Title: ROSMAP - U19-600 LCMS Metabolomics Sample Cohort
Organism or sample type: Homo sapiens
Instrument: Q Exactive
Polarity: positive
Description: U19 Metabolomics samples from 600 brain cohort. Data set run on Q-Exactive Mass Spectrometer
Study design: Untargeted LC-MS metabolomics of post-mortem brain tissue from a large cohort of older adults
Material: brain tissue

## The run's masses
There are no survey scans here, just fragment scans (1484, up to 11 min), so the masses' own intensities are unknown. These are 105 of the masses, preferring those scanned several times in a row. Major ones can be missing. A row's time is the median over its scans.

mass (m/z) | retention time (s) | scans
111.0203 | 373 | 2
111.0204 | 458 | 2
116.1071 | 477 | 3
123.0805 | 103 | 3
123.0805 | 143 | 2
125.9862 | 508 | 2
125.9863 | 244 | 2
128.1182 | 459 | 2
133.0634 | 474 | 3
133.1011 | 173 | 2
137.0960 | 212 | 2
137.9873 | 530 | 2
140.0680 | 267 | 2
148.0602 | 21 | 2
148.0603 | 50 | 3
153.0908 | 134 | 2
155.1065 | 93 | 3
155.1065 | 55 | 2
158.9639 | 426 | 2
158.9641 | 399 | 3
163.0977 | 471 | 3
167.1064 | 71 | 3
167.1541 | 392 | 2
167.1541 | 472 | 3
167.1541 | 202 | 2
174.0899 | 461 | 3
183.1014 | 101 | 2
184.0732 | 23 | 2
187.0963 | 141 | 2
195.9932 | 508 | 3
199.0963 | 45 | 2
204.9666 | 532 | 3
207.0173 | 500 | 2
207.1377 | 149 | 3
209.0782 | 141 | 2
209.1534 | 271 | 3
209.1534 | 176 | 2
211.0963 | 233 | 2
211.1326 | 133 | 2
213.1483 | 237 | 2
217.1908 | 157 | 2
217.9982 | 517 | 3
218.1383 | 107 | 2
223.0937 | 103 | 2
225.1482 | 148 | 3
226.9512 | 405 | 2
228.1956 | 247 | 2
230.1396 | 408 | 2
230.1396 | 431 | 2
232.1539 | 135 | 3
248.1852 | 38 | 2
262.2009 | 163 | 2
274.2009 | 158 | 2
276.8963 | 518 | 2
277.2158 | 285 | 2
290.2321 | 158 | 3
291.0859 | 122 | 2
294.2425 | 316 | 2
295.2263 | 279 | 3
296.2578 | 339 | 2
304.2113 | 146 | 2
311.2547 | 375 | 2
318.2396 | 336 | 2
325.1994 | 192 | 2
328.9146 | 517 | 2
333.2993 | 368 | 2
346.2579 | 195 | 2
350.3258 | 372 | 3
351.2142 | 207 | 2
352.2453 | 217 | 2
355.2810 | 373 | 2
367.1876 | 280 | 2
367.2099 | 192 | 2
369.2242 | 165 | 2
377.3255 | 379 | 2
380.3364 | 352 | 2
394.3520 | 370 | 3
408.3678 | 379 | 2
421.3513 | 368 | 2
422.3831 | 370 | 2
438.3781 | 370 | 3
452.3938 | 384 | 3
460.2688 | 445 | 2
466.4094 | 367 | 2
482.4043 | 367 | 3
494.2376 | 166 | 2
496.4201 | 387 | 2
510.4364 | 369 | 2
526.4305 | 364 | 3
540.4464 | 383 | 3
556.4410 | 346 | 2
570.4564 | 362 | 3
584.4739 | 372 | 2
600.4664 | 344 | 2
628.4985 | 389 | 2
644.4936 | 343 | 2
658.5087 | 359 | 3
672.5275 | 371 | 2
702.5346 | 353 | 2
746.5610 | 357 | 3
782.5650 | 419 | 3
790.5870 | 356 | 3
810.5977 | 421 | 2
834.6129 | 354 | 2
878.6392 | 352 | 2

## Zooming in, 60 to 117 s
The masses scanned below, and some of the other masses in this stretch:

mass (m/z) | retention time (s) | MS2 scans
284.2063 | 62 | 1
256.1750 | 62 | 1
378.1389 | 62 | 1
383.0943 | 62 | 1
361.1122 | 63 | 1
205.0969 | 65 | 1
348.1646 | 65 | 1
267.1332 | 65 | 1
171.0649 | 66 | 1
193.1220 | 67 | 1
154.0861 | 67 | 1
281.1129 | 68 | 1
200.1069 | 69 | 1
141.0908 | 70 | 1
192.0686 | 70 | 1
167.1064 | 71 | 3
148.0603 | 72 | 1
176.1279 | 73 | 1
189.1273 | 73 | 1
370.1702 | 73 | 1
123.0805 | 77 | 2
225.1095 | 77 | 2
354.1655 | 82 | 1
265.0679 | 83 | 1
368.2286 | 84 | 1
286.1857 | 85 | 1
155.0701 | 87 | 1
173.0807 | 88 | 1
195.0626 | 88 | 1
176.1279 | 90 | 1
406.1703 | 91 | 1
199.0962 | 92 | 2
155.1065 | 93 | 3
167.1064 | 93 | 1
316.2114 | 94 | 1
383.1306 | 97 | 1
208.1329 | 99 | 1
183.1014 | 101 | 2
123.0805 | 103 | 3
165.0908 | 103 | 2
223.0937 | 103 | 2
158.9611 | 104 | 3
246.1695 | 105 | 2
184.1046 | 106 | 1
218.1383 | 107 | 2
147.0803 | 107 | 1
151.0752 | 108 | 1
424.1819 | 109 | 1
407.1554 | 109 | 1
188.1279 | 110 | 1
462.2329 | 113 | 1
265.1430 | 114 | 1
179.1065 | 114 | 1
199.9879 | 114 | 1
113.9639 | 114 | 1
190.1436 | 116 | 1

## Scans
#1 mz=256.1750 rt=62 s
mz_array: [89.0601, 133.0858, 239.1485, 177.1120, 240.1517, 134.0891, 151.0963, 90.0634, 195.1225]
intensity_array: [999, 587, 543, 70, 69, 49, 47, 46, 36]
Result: C10H22O6, seen as [M+NH4]+; assigned to pentaethylene glycol, OCCOCCOCCOCCOCCO.
Fragment ions: m/z 239.1485 C10H23O6+; m/z 177.1120 C8H17O4+ from *CCOCCOCCOCCO; m/z 151.0963 C6H15O4+ from *OCCOCCOCCO; m/z 133.0858 C6H13O3+ from *CCOCCOCCO; m/z 89.0601 C4H9O2+ from *CCOCCO
Structure candidates for C10H22O6 [M+NH4]+, most likely first: 0.91 pentaethylene glycol, OCCOCCOCCOCCOCCO; 0.09 none of these

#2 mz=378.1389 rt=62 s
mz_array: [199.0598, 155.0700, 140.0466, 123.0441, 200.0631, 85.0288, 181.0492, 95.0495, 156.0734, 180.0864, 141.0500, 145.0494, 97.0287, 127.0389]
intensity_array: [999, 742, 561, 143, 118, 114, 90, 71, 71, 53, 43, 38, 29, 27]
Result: [M+NH4]+ of C15H20O10: Glucosyringic acid, COc1cc(C(=O)O)cc(OC)c1OC1OC(CO)C(O)C(O)C1O, or an isomer much like it.
Fragment ions: m/z 199.0598 C9H11O5+; m/z 181.0492 C9H9O4+; m/z 180.0864 C6H14NO5+; m/z 155.0700 C8H11O3+; m/z 140.0466 C7H8O3+•; m/z 123.0441 C7H7O2+; m/z 95.0495 C6H7O+; m/z 85.0288 C4H5O2+
Structure candidates for C15H20O10 [M+NH4]+, most likely first: 0.40 Glucosyringic acid, COc1cc(C(=O)O)cc(OC)c1OC1OC(CO)C(O)C(O)C1O; 0.12 Benzoic acid + 1O, 2MeO, O-Hex, COc1cc(C(=O)OC2OC(CO)C(O)C(O)C2O)cc(OC)c1O; 0.48 none of these

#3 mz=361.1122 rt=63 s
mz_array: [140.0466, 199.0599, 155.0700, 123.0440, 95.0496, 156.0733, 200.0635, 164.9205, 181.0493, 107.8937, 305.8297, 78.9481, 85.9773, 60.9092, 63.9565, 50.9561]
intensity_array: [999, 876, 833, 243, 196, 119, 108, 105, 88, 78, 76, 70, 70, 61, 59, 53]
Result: Comes out with scan 2, and together they fit one molecule, C15H20O10, as [M+NH4]+ there and [M+H]+ here. That would make the ion C15H21O10+.
Fragment ions: m/z 199.0599 C9H11O5+; m/z 181.0493 C9H9O4+; m/z 155.0700 C8H11O3+; m/z 140.0466 C7H8O3+•; m/z 123.0440 C7H7O2+; m/z 95.0496 C6H7O+
Structure candidates for C15H20O10 [M+H]+, most likely first: 0.29 Benzoic acid + 1O, 2MeO, O-Hex, COc1cc(C(=O)OC2OC(CO)C(O)C(O)C2O)cc(OC)c1O; 0.13 Glucosyringic acid, COc1cc(C(=O)O)cc(OC)c1OC1OC(CO)C(O)C(O)C1O; 0.58 none of these

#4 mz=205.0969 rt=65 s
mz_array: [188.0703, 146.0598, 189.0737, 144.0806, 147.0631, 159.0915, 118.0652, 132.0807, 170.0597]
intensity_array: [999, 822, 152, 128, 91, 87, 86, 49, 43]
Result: C11H12N2O2, seen as [M+H]+. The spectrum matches Tryptophan, NC(Cc1c[nH]c2ccccc12)C(=O)O (MSI level 2). Could also be O=C(O)CNCc1c[nH]c2ccccc12.
Fragment ions: m/z 188.0703 C11H10NO2+; m/z 170.0597 C11H8NO+; m/z 159.0915 C10H11N2+; m/z 146.0598 C9H8NO+; m/z 144.0806 C10H10N+; m/z 132.0807 C9H10N+; m/z 118.0652 C8H8N+

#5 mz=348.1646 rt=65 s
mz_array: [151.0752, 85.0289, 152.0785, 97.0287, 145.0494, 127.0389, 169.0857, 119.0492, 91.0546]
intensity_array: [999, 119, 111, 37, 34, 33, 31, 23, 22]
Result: Tentative: Homovanillyl alcohol 4-O-glucoside (C15H22O8, [M+NH4]+), OC1C(Oc2ccc(CCO)cc2OC)OC(CO)C(O)C1O, or a close isomer.
Fragment ions: m/z 169.0857 C9H13O3+; m/z 151.0752 C9H11O2+; m/z 145.0494 C6H9O4+; m/z 119.0492 C8H7O+; m/z 91.0546 C7H7+; m/z 85.0289 C4H5O2+

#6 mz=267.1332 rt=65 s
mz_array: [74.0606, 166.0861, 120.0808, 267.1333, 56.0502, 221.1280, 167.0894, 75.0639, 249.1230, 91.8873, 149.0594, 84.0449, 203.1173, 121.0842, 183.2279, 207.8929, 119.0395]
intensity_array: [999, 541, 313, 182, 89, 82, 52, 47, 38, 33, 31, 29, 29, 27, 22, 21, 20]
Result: Neutral formula C13H18N2O4 ([M+H]+); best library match H-Thr-Phe-OH, SMILES CC(O)C(N)C(=O)NC(Cc1ccccc1)C(=O)O.
Fragment ions: m/z 267.1333 C13H19N2O4+ precursor; m/z 249.1230 C13H17N2O3+; m/z 221.1280 C12H17N2O2+; m/z 203.1173 C12H15N2O+; m/z 166.0861 C9H12NO2+ from *NC(Cc1ccccc1)C(=O)O; m/z 149.0594 C9H9O2+ from *C(Cc1ccccc1)C(=O)O; m/z 120.0808 C8H10N+ phenylalanine immonium; m/z 84.0449 C4H6NO+; m/z 74.0606 C3H8NO+; m/z 56.0502 C3H6N+

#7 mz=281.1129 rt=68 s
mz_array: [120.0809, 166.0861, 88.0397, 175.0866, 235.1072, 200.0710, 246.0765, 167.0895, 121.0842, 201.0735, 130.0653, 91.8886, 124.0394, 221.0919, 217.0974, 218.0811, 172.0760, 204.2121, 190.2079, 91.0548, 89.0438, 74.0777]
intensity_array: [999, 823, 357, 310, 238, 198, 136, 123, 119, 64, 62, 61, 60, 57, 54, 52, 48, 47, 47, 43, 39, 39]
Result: [M+H]+ of Asp-Phe (C13H16N2O5); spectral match. NC(CC(=O)O)C(=O)NC(Cc1ccccc1)C(=O)O Regioisomers cannot be ruled out by MS2.
Fragment ions: m/z 246.0765 C13H12NO4+; m/z 235.1072 C12H15N2O3+; m/z 221.0919 C11H13N2O3+ from *C(N)C(=O)NC(Cc1ccccc1)C(=O)O; m/z 218.0811 C12H12NO3+; m/z 217.0974 C12H13N2O2+; m/z 200.0710 C12H10NO2+; m/z 175.0866 C10H11N2O+; m/z 172.0760 C11H10NO+; m/z 166.0861 C9H12NO2+ from *NC(Cc1ccccc1)C(=O)O; m/z 130.0653 C9H8N+; m/z 120.0809 C8H10N+ phenylalanine immonium; m/z 91.0548 C7H7+ benzyl/tropylium; m/z 88.0397 C3H6NO2+

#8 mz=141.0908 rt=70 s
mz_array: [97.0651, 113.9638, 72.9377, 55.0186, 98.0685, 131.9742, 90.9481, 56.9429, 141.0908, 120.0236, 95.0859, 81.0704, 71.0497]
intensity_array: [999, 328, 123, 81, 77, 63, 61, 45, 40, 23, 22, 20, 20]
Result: The ion is C8H13O2+.
Fragment ions: m/z 141.0908 C8H13O2+ precursor; m/z 97.0651 C6H9O+; m/z 55.0186 C3H3O+
Structure candidates for C8H12O2 [M+H]+, most likely first: 0.23 ethenyl hex-2-enoate, C=COC(=O)C=CCCC; 0.07 6-ethenoxyhex-1-en-3-one, C=COCCCC(=O)C=C; 0.05 CCCC=CC(=O)CC=O (in silico); 0.04 5-oxooct-6-enal, CC=CC(=O)CCCC=O; 0.04 ethenyl 4-methylpent-2-enoate, C=COC(=O)C=CC(C)C; 0.57 none of these

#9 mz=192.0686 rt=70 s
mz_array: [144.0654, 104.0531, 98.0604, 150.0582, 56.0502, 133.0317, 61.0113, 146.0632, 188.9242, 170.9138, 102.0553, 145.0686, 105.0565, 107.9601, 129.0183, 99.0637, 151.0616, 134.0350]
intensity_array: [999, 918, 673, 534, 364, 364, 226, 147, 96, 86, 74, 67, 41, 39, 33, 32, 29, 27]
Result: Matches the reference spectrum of N-acetyl-dl-methionine. Formula C7H13NO3S, ion [M+H]+, structure CSCCC(NC(C)=O)C(=O)O. Could also be CCCC(=O)NC(CS)C(=O)O.
Fragment ions: m/z 150.0582 C5H12NO2S+; m/z 146.0632 C6H12NOS+; m/z 144.0654 C6H10NO3+; m/z 133.0317 C5H9O2S+; m/z 104.0531 C4H10NS+; m/z 102.0553 C4H8NO2+; m/z 98.0604 C5H8NO+; m/z 61.0113 C2H5S+; m/z 56.0502 C3H6N+

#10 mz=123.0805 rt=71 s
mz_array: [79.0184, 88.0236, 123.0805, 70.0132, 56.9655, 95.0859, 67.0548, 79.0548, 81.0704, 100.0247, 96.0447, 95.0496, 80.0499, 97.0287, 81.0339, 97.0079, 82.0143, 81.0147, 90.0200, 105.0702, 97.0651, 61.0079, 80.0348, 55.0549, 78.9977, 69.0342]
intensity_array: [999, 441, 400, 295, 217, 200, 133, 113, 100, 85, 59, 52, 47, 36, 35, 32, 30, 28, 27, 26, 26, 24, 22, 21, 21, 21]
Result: Likely formula C8H10O ([M+H]+, ion C8H11O+).
Fragment ions: m/z 123.0805 C8H11O+ precursor; m/z 95.0859 C7H11+; m/z 95.0496 C6H7O+; m/z 81.0704 C6H9+; m/z 79.0548 C6H7+; m/z 79.0184 C5H3O+; m/z 67.0548 C5H7+

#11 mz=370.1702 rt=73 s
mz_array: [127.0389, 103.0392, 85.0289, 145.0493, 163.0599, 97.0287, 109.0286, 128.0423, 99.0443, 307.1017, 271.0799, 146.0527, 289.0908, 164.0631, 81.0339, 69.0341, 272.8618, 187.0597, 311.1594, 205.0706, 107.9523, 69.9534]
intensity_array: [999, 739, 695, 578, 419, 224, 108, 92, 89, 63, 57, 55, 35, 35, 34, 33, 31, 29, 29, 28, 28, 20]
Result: Likely formula C14H24O10 ([M+NH4]+, ion C14H28NO10+).
Fragment ions: m/z 307.1017 C12H19O9+; m/z 163.0599 C6H11O5+; m/z 145.0493 C6H9O4+; m/z 127.0389 C6H7O3+; m/z 109.0286 C6H5O2+; m/z 103.0392 C4H7O3+; m/z 99.0443 C5H7O2+; m/z 97.0287 C5H5O2+; m/z 85.0289 C4H5O2+
Structure candidates for C14H24O10 [M+NH4]+, most likely first: 0.23 CCOC1OC(COC(=O)CC(C)(O)CC(=O)O)C(O)C(O)C1O; 0.07 CCOC1OC(CO)C(OC(=O)CC(C)(O)CC(=O)O)C(O)C1O; 0.70 none of these

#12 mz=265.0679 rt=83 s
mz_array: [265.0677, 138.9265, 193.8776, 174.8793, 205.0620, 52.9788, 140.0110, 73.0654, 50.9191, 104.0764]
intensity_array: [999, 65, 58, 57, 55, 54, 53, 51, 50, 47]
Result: The ion is C11H14NaO6+. This ion alone may not settle the call.

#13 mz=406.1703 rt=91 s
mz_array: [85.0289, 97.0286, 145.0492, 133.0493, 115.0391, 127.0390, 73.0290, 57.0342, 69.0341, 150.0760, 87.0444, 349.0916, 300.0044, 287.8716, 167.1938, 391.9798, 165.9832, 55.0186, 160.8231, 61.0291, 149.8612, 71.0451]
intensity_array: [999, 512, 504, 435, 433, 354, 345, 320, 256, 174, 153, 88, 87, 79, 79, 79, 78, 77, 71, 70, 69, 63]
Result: [M+NH4]+ of C17H24O10; a weak lead is OC1COC(OCC2OC(Oc3ccccc3)C(O)C(O)C2O)C(O)C1O or something close to it.
Fragment ions: m/z 150.0760 C5H12NO4+; m/z 145.0492 C6H9O4+; m/z 133.0493 C5H9O4+; m/z 127.0390 C6H7O3+; m/z 115.0391 C5H7O3+; m/z 97.0286 C5H5O2+; m/z 87.0444 C4H7O2+; m/z 85.0289 C4H5O2+; m/z 73.0290 C3H5O2+; m/z 69.0341 C4H5O+; m/z 61.0291 C2H5O2+; m/z 57.0342 C3H5O+; m/z 55.0186 C3H3O+
Structure candidates for C17H24O10 [M+NH4]+, most likely first: 0.43 OC1COC(OCC2OC(Oc3ccccc3)C(O)C(O)C2O)C(O)C1O; 0.22 OCC1OC(OCC2OC(Oc3ccccc3)C(O)C(O)C2O)C(O)C1O; 0.04 OCC1(O)COC(OCC2OC(Oc3ccccc3)C(O)C(O)C2O)C1O; 0.31 none of these

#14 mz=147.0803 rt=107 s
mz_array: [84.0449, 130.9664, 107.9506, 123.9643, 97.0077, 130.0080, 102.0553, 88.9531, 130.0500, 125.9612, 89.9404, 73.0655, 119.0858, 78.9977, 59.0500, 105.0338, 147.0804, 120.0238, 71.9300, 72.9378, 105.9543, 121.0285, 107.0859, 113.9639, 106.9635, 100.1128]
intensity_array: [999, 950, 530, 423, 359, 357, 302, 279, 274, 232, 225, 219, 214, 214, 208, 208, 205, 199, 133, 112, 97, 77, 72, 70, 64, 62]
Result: The ion is C10H11O+. This ion alone may not settle the call. Some main peaks are unassigned, so the spectrum may be mixed.

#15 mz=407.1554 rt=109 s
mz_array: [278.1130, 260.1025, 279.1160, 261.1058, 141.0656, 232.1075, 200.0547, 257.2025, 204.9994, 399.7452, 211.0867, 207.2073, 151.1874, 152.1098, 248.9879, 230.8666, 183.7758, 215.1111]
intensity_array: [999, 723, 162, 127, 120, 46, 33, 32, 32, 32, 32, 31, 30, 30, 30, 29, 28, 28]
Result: Best ion formula, uncertain: C18H23N4O7+. Class: Carboxylic acids and derivatives.
Fragment ions: m/z 278.1130 C13H16N3O4+; m/z 260.1025 C13H14N3O3+; m/z 232.1075 C12H14N3O2+; m/z 141.0656 C6H9N2O2+

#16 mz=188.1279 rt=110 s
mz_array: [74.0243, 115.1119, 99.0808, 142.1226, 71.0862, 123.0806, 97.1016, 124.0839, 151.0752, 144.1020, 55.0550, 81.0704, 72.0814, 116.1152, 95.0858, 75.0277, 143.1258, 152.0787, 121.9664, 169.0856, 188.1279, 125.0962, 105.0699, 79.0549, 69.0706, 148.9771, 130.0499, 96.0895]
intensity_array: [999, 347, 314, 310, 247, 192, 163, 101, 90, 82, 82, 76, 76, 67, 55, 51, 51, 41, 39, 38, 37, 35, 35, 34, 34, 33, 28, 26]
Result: [M+H]+ of C9H17NO3; best candidate, uncertain: 2-amino-4-oxononanoic acid, CCCCCC(=O)CC(N)C(=O)O.
Fragment ions: m/z 188.1279 C9H18NO3+ precursor; m/z 144.1020 C7H14NO2+; m/z 142.1226 C8H16NO+; m/z 123.0806 C8H11O+; m/z 115.1119 C7H15O+; m/z 99.0808 C6H11O+; m/z 97.1016 C7H13+; m/z 95.0858 C7H11+; m/z 81.0704 C6H9+; m/z 74.0243 C2H4NO2+; m/z 72.0814 C4H10N+; m/z 71.0862 C5H11+; m/z 55.0550 C4H7+
Structure candidates for C9H17NO3 [M+H]+, most likely first: 0.70 2-amino-4-oxononanoic acid, CCCCCC(=O)CC(N)C(=O)O; 0.30 none of these

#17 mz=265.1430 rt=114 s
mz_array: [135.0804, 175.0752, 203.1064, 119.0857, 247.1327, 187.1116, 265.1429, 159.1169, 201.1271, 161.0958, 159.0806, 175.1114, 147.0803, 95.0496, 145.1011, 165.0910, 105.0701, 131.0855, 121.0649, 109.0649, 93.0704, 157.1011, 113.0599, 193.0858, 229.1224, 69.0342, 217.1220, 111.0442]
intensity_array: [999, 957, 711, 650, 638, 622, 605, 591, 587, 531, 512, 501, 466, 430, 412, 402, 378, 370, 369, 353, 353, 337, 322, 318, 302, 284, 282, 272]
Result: The ion is C15H21O4+.
Fragment ions: m/z 265.1429 C15H21O4+ precursor; m/z 247.1327 C15H19O3+; m/z 229.1224 C15H17O2+; m/z 217.1220 C14H17O2+; m/z 203.1064 C13H15O2+; m/z 201.1271 C14H17O+; m/z 193.0858 C11H13O3+; m/z 187.1116 C13H15O+; m/z 175.1114 C12H15O+; m/z 175.0752 C11H11O2+; m/z 165.0910 C10H13O2+; m/z 161.0958 C11H13O+; m/z 159.1169 C12H15+; m/z 159.0806 C11H11O+; m/z 157.1011 C12H13+; m/z 147.0803 C10H11O+; m/z 145.1011 C11H13+; m/z 135.0804 C9H11O+; m/z 131.0855 C10H11+; m/z 121.0649 C8H9O+; m/z 119.0857 C9H11+; m/z 113.0599 C6H9O2+; m/z 111.0442 C6H7O2+; m/z 109.0649 C7H9O+; m/z 105.0701 C8H9+; m/z 95.0496 C6H7O+; m/z 93.0704 C7H9+; m/z 69.0342 C4H5O+

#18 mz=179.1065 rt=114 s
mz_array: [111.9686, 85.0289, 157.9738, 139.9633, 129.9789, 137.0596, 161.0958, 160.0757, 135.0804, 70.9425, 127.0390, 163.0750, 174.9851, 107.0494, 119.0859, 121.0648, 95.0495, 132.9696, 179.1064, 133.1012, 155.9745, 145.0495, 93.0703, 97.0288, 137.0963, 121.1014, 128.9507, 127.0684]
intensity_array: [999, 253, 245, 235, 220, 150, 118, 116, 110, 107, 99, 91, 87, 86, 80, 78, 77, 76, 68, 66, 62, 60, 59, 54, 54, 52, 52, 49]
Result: Best ion formula, uncertain: C11H15O2+. Some main peaks are unassigned, so the spectrum may be mixed.

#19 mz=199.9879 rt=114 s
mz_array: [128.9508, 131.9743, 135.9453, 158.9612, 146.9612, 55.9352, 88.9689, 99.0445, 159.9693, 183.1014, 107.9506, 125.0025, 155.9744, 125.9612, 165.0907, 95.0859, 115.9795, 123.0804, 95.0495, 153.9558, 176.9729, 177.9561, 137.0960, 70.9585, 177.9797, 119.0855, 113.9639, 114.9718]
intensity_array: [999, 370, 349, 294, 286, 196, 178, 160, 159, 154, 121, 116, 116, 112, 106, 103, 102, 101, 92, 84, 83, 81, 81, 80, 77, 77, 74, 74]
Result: Reads as inorganic or metal-containing ion.

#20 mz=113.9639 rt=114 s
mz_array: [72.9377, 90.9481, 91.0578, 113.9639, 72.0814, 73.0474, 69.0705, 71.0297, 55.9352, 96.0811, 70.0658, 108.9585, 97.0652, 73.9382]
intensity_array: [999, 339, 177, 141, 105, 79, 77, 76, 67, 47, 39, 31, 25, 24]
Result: Reads as iron adduct ion (FeC2H4NO+).

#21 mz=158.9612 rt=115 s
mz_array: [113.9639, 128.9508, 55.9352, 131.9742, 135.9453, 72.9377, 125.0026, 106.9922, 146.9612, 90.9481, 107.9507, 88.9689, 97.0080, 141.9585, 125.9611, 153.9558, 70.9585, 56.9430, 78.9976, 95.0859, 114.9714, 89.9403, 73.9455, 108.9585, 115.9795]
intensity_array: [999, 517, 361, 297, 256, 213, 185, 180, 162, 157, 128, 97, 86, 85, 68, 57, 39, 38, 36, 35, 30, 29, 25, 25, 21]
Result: Reads as inorganic or metal-containing ion.

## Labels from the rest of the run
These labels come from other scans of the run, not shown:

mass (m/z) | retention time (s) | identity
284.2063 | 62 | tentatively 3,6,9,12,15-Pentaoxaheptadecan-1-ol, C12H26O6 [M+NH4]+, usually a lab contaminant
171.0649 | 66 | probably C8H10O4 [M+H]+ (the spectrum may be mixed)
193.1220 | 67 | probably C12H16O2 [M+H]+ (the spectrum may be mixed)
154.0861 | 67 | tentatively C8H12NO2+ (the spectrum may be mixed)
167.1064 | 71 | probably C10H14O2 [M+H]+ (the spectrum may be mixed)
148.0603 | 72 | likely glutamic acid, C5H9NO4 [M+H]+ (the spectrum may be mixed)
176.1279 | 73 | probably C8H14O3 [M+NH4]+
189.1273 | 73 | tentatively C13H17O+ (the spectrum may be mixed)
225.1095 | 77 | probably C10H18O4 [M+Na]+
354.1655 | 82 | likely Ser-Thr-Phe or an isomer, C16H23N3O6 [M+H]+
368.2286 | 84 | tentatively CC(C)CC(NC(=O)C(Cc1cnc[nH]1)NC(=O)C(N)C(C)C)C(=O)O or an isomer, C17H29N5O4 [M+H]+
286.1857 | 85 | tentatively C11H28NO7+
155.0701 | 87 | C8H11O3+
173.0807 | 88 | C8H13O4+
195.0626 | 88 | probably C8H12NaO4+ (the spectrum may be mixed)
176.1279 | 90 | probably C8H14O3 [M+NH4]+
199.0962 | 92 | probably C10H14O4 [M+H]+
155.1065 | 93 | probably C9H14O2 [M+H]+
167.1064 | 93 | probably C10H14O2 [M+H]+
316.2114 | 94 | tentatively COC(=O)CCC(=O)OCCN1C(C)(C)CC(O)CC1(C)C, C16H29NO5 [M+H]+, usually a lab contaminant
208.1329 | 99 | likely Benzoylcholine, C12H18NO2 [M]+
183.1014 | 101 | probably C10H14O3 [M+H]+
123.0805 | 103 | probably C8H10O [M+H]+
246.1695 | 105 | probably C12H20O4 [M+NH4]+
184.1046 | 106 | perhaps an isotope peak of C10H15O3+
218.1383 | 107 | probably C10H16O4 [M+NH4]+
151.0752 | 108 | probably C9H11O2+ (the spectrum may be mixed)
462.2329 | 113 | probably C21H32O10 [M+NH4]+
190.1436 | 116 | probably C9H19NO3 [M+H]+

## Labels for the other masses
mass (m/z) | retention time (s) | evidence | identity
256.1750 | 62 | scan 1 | pentaethylene glycol, C10H22O6 [M+NH4]+, usually a lab contaminant
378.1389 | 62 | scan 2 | Glucosyringic acid or an isomer, C15H20O10 [M+NH4]+
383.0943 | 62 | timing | probably [M+Na]+ of the molecule that gives 378.1389 (Glucosyringic acid or an isomer)
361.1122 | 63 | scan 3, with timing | probably [M+H]+ of the molecule that gives 378.1389 (Glucosyringic acid or an isomer)
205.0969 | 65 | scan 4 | putatively Tryptophan or an isomer, C11H12N2O2 [M+H]+
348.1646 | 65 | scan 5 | tentatively Homovanillyl alcohol 4-O-glucoside or an isomer, C15H22O8 [M+NH4]+
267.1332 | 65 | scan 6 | putatively H-Thr-Phe-OH, C13H18N2O4 [M+H]+
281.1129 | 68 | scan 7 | putatively Asp-Phe, C13H16N2O5 [M+H]+
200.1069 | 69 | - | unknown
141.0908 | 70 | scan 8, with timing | probably [M+H-H2O]+ of the molecule that gives 176.1279 (C8H14O3)
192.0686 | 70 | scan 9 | putatively N-acetyl-dl-methionine or an isomer, C7H13NO3S [M+H]+
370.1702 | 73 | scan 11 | probably C14H24O10 [M+NH4]+
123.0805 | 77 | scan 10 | probably C8H10O [M+H]+
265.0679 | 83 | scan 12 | probably C11H14NaO6+
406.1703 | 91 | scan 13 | tentatively OC1COC(OCC2OC(Oc3ccccc3)C(O)C(O)C2O)C(O)C1O or an isomer, C17H24O10 [M+NH4]+
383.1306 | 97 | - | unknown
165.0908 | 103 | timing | probably [M+H-H2O]+ of the molecule that gives 183.1014 (C10H14O3)
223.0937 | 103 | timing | probably [M+Na]+ of the molecule that gives 218.1383 (C10H16O4)
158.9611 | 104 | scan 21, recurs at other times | probably an inorganic or metal-containing ion (perhaps background, or a peak's tail)
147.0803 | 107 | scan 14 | probably C10H11O+ (the spectrum may be mixed)
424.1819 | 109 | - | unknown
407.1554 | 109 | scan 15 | tentatively C18H23N4O7+
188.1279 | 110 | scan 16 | tentatively 2-amino-4-oxononanoic acid, C9H17NO3 [M+H]+
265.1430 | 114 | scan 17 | C15H21O4+
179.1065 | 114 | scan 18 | tentatively C11H15O2+ (the spectrum may be mixed)
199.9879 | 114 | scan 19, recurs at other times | probably an inorganic or metal-containing ion (perhaps background, or a peak's tail)
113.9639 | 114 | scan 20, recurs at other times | probably an iron adduct ion (perhaps background, or a peak's tail)

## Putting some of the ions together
- At 62 s, 3 masses probably come from one molecule, Glucosyringic acid or an isomer (C15H20O10): 378.1389 [M+NH4]+, 361.1122 [M+H]+ and 383.0943 [M+Na]+.
- At 73 s, 2 masses probably come from one molecule, C8H14O3: 176.1279 [M+NH4]+ and 141.0908 [M+H-H2O]+.
- At 101 s, 2 masses probably come from one molecule, C10H14O3: 183.1014 [M+H]+ and 165.0908 [M+H-H2O]+.
- At 107 s, 2 masses probably come from one molecule, C10H16O4: 218.1383 [M+NH4]+ and 223.0937 [M+Na]+.